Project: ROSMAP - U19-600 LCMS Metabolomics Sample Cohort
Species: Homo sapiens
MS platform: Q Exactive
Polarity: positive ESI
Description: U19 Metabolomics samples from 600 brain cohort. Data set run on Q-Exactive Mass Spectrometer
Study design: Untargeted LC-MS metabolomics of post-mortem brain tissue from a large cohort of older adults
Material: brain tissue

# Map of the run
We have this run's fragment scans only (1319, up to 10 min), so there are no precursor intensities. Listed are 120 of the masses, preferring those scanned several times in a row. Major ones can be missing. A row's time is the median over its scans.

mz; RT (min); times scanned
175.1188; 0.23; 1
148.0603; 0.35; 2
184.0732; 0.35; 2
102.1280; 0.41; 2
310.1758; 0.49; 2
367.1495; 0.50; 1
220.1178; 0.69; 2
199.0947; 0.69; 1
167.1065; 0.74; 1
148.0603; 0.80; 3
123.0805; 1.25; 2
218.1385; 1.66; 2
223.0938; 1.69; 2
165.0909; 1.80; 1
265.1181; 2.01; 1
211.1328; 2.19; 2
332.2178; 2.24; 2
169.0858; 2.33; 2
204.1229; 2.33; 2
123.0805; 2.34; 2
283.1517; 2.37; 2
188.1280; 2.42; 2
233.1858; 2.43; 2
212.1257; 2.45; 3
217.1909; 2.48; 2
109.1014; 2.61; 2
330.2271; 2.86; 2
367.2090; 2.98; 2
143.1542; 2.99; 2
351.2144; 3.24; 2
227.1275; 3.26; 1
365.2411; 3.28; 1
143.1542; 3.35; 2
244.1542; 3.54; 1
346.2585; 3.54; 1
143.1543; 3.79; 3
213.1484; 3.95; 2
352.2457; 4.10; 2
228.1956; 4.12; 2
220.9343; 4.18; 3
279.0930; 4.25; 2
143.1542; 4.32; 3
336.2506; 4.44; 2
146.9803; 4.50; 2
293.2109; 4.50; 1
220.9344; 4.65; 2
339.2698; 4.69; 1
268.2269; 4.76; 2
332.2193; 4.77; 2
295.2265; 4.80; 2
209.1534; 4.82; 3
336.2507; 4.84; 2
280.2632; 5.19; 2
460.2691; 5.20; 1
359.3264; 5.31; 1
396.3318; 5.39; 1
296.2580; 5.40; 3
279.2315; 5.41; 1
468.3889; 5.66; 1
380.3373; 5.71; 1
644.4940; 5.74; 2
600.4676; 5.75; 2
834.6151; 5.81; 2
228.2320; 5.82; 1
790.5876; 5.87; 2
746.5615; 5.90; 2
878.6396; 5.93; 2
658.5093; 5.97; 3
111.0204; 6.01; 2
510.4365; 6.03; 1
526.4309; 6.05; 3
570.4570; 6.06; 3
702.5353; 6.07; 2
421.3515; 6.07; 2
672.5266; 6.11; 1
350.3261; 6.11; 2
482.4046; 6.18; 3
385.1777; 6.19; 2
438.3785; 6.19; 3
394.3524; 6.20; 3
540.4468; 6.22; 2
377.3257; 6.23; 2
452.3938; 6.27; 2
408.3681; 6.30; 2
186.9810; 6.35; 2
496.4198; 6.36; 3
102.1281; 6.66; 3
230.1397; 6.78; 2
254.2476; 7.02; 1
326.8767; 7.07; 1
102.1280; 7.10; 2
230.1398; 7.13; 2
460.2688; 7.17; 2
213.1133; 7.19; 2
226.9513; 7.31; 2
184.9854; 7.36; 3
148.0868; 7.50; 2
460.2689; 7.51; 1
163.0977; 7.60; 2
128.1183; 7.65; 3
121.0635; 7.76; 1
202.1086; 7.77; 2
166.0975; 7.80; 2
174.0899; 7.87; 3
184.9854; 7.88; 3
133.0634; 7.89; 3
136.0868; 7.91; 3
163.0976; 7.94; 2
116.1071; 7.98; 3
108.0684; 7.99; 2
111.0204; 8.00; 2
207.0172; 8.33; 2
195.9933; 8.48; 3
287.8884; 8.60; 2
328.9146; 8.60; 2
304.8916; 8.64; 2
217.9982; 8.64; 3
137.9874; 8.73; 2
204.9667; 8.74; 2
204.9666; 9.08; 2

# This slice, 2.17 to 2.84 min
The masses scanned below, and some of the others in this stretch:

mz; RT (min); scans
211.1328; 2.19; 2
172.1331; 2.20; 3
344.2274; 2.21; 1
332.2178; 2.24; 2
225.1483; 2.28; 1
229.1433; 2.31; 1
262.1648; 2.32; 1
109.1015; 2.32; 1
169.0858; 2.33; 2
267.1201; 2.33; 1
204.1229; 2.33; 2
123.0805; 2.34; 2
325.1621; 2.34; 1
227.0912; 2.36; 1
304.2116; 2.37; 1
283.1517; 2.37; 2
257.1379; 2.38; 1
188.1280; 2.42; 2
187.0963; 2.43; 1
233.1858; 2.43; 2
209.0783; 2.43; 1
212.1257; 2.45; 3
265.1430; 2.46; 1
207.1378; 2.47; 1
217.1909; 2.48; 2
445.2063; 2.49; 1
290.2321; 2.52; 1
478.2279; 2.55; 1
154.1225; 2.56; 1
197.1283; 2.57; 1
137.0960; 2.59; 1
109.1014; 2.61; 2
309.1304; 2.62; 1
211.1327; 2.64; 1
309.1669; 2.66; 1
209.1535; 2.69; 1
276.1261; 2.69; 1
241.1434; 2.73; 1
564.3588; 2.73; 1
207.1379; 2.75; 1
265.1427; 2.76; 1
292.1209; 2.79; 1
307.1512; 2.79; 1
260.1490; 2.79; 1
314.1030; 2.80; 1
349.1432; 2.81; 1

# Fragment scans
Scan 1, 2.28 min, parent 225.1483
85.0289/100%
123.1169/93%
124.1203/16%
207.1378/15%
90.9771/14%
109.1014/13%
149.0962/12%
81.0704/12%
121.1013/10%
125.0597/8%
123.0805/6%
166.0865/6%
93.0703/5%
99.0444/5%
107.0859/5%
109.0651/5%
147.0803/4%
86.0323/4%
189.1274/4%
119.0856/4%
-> Composition C13H21O3+; not identified further. (p = 1.00)

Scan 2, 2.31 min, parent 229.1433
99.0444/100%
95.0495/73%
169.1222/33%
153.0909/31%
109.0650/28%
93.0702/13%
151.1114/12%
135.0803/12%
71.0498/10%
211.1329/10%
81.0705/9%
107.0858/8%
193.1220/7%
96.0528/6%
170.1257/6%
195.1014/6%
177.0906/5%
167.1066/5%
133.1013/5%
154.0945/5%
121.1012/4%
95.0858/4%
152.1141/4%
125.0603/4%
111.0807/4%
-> Likely formula C12H20O4 ([M+H]+, ion C12H21O4+). (p = 0.95)

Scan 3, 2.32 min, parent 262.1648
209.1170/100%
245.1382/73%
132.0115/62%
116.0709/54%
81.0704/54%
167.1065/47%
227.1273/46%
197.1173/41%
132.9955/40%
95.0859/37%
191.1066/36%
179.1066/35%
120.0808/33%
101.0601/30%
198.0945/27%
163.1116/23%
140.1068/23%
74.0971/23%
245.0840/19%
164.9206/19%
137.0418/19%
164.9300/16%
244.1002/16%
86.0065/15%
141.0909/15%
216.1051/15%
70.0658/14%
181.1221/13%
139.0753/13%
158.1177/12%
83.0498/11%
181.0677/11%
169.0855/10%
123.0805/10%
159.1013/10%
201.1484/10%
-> Composition C12H24NO5+; not identified further. (p = 1.00)

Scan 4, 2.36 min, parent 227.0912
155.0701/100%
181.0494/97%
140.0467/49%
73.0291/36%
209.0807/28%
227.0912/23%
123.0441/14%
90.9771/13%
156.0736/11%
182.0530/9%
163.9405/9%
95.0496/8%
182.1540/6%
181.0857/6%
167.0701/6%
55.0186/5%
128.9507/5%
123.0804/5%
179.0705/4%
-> Likely formula C11H14O5 ([M+H]+, ion C11H15O5+). (p = 0.99). Likely class: Organooxygen compounds.
Candidates for C11H14O5 [M+H]+, with the chance of each: COc1cc(C(=O)CCO)cc(OC)c1O: 44% | COc1cc(C(=O)CCO)cc(CO)c1O: 3% | other: 53%

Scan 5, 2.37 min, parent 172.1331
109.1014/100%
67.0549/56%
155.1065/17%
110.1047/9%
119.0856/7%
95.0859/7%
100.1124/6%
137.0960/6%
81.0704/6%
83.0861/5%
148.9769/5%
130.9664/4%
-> Likely formula C9H14O2 ([M+NH4]+, ion C9H18NO2+). (p = 0.95)

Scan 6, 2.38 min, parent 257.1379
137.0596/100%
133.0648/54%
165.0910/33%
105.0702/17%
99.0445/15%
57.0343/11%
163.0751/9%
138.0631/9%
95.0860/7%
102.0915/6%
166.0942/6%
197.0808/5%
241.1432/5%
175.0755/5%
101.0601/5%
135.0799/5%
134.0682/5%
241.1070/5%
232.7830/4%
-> Likely formula C13H20O5 ([M+H]+, ion C13H21O5+). (p = 0.95).
Candidates for C13H20O5 [M+H]+, with the chance of each: 2-[4-(3-Hydroxypropyl)-2-methoxyphenoxy]-1,3-propanediol, COc1cc(CCCO)ccc1OC(CO)CO: 17% | other: 83%

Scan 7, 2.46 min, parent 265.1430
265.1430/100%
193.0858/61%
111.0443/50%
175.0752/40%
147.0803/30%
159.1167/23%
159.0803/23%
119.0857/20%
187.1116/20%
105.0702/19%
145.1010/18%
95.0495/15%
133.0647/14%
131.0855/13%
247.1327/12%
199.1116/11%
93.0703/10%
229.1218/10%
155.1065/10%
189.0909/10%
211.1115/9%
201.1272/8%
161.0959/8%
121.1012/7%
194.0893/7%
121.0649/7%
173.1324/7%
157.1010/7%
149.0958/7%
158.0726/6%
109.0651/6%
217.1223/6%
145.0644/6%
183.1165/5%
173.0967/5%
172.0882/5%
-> Composition C15H21O4+; not identified further. (p = 1.00)

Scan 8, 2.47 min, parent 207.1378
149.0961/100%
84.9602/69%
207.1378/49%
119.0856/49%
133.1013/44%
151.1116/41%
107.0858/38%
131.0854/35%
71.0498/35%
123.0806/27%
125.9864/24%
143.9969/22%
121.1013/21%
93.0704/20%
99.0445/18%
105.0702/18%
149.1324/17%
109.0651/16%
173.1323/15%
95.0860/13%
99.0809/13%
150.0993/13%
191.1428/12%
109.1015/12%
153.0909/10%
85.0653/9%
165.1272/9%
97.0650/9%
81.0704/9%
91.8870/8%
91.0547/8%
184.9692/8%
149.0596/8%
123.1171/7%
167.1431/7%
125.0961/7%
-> Composition C13H19O2+; not identified further. (p = 1.00)

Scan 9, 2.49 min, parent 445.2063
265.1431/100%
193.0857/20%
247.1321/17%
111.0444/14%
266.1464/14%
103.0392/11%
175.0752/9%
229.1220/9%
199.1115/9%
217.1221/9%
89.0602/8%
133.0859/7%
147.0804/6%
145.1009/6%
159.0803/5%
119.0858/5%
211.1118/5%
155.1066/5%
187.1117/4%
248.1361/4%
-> [M+H]+ of C21H32O10; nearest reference OCC1OC(OC2CC3(C)COC(C)(C2)C3(O)C=CC(C)=CC(=O)O)C(O)C(O)C1O, or a close isomer.

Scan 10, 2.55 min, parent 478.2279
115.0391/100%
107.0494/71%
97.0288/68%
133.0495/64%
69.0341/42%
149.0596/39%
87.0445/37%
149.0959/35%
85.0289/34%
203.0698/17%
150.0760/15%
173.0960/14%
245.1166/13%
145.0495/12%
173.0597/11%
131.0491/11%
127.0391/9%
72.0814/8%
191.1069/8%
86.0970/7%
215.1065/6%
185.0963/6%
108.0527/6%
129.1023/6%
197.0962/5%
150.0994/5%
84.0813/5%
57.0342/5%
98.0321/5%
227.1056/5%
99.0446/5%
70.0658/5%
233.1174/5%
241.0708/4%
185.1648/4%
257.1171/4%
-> Composition C21H36NO11+; not identified further. (p = 1.00)

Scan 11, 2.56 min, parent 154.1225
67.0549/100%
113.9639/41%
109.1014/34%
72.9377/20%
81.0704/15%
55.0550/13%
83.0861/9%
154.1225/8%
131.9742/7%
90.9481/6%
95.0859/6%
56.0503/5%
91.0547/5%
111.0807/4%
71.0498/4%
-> Composition C9H16NO+; not identified further. (p = 0.99)

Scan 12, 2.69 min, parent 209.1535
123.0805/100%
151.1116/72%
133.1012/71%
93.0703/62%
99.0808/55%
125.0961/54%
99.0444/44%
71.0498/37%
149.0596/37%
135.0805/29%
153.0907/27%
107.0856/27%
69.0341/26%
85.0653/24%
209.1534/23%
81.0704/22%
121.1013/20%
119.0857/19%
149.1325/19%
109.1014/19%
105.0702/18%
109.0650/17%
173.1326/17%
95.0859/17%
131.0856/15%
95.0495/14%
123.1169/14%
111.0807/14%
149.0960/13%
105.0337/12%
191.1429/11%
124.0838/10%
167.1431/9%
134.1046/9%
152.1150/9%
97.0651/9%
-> Composition C13H21O2+; not identified further. (p = 1.00)

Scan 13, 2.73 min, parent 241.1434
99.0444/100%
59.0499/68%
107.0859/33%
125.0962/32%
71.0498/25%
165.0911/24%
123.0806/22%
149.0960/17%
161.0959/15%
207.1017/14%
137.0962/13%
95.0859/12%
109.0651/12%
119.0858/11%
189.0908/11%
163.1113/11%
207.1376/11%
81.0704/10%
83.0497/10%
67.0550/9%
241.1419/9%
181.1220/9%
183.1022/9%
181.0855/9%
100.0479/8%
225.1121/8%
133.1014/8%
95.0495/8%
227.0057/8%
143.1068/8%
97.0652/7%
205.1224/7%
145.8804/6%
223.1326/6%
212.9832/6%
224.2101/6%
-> Composition C13H21O4+; not identified further. (p = 0.93)

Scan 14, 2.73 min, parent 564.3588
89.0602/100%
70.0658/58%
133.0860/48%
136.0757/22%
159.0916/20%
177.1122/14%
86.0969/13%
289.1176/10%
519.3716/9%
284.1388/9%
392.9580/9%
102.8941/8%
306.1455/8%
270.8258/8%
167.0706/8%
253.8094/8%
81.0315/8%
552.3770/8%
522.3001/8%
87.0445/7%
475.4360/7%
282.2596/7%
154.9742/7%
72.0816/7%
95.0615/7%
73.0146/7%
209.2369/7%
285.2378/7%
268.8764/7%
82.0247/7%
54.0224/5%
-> Composition C24H54NO13+; not identified further. (p = 0.97) Likely class: Organooxygen compounds.

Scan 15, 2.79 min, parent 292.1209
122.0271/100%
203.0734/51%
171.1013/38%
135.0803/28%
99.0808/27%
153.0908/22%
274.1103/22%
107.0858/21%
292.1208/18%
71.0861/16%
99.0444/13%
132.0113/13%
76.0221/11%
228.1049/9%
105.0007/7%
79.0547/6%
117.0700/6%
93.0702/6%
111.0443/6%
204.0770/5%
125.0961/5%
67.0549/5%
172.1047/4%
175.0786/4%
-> Likely formula C12H21NO5S ([M+H]+, ion C12H22NO5S+). (p = 0.99) Likely class: Carboxylic acids and derivatives.

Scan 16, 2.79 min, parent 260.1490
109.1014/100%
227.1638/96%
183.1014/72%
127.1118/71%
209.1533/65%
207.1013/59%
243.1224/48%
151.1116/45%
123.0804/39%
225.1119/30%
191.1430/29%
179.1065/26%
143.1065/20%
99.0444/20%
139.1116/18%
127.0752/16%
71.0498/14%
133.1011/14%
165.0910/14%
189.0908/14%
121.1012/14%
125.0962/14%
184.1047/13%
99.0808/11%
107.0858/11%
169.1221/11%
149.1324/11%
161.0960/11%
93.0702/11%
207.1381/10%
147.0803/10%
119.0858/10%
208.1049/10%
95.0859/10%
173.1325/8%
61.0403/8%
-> Likely formula C12H18O5 ([M+NH4]+, ion C12H22NO5+). (p = 0.97)

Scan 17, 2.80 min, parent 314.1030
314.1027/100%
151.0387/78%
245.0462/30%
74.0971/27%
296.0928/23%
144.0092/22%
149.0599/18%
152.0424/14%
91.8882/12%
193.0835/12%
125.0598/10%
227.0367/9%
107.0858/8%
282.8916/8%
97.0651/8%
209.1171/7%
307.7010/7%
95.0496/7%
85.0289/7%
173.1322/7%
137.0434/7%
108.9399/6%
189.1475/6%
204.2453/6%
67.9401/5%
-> Comes out with scan 15, and the two masses fit one molecule, C12H21NO5S, as [M+H]+ there and [M+Na]+ here. The ion is then C12H21NNaO5S+.

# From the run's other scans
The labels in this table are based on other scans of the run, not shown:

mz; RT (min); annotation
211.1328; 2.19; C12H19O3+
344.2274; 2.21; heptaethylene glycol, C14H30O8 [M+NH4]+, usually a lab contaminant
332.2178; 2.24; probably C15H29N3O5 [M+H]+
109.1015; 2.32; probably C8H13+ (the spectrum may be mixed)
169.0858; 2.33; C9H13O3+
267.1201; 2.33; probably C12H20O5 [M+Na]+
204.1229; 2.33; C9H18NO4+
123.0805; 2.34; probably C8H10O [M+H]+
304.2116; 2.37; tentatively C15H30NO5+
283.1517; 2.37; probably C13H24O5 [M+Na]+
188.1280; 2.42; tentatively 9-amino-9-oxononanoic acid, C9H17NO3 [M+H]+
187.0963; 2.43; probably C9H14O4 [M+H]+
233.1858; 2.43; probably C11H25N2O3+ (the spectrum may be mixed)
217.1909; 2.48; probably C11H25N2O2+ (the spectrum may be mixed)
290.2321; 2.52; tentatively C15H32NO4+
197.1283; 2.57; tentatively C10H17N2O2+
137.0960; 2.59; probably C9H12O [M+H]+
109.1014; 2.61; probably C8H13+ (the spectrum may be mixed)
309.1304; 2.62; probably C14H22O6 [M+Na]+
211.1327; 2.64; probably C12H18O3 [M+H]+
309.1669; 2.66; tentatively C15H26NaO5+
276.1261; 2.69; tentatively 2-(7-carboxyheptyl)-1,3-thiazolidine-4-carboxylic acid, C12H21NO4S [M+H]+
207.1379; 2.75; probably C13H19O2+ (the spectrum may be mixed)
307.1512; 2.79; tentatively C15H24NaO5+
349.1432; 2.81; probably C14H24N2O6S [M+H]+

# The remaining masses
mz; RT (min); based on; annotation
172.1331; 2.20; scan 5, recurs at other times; probably C9H14O2 [M+NH4]+ (perhaps background, or a peak's tail)
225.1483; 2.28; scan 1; C13H21O3+
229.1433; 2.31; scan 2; probably C12H20O4 [M+H]+
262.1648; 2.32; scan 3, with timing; probably [M+NH4]+ of the molecule that gives 267.1201 (C12H20O5)
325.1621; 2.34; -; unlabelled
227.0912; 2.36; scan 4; probably C11H14O5 [M+H]+
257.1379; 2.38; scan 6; probably C13H20O5 [M+H]+
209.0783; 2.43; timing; probably [M+Na]+ of the molecule that gives 187.0963 (C9H14O4)
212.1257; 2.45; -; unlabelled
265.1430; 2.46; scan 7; C15H21O4+
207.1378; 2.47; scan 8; C13H19O2+
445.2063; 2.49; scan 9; tentatively CC(C=CC1(O)C2(C)COC1(C)CC(OC1OC(CO)C(O)C(O)C1O)C2)=CC(=O)O or an isomer, C21H32O10 [M+H]+
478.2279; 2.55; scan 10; C21H36NO11+
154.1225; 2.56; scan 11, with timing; probably [M+NH4]+ of the molecule that gives 137.0960 (C9H12O)
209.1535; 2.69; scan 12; C13H21O2+
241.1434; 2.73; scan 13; C13H21O4+
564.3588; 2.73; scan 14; C24H54NO13+
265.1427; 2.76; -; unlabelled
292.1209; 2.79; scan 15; probably C12H21NO5S [M+H]+
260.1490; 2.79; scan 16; probably C12H18O5 [M+NH4]+
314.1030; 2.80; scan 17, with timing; probably [M+Na]+ of the molecule that gives 292.1209 (C12H21NO5S)

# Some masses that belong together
- At 2.33 min, 2 masses probably come from one molecule, C12H20O5: 267.1201 [M+Na]+ and 262.1648 [M+NH4]+.
- At 2.43 min, 2 masses probably come from one molecule, C9H14O4: 187.0963 [M+H]+ and 209.0783 [M+Na]+.
- At 2.59 min, 2 masses probably come from one molecule, C9H12O: 137.0960 [M+H]+ and 154.1225 [M+NH4]+.
- At 2.79 min, 2 masses probably come from one molecule, C12H21NO5S: 292.1209 [M+H]+ and 314.1030 [M+Na]+.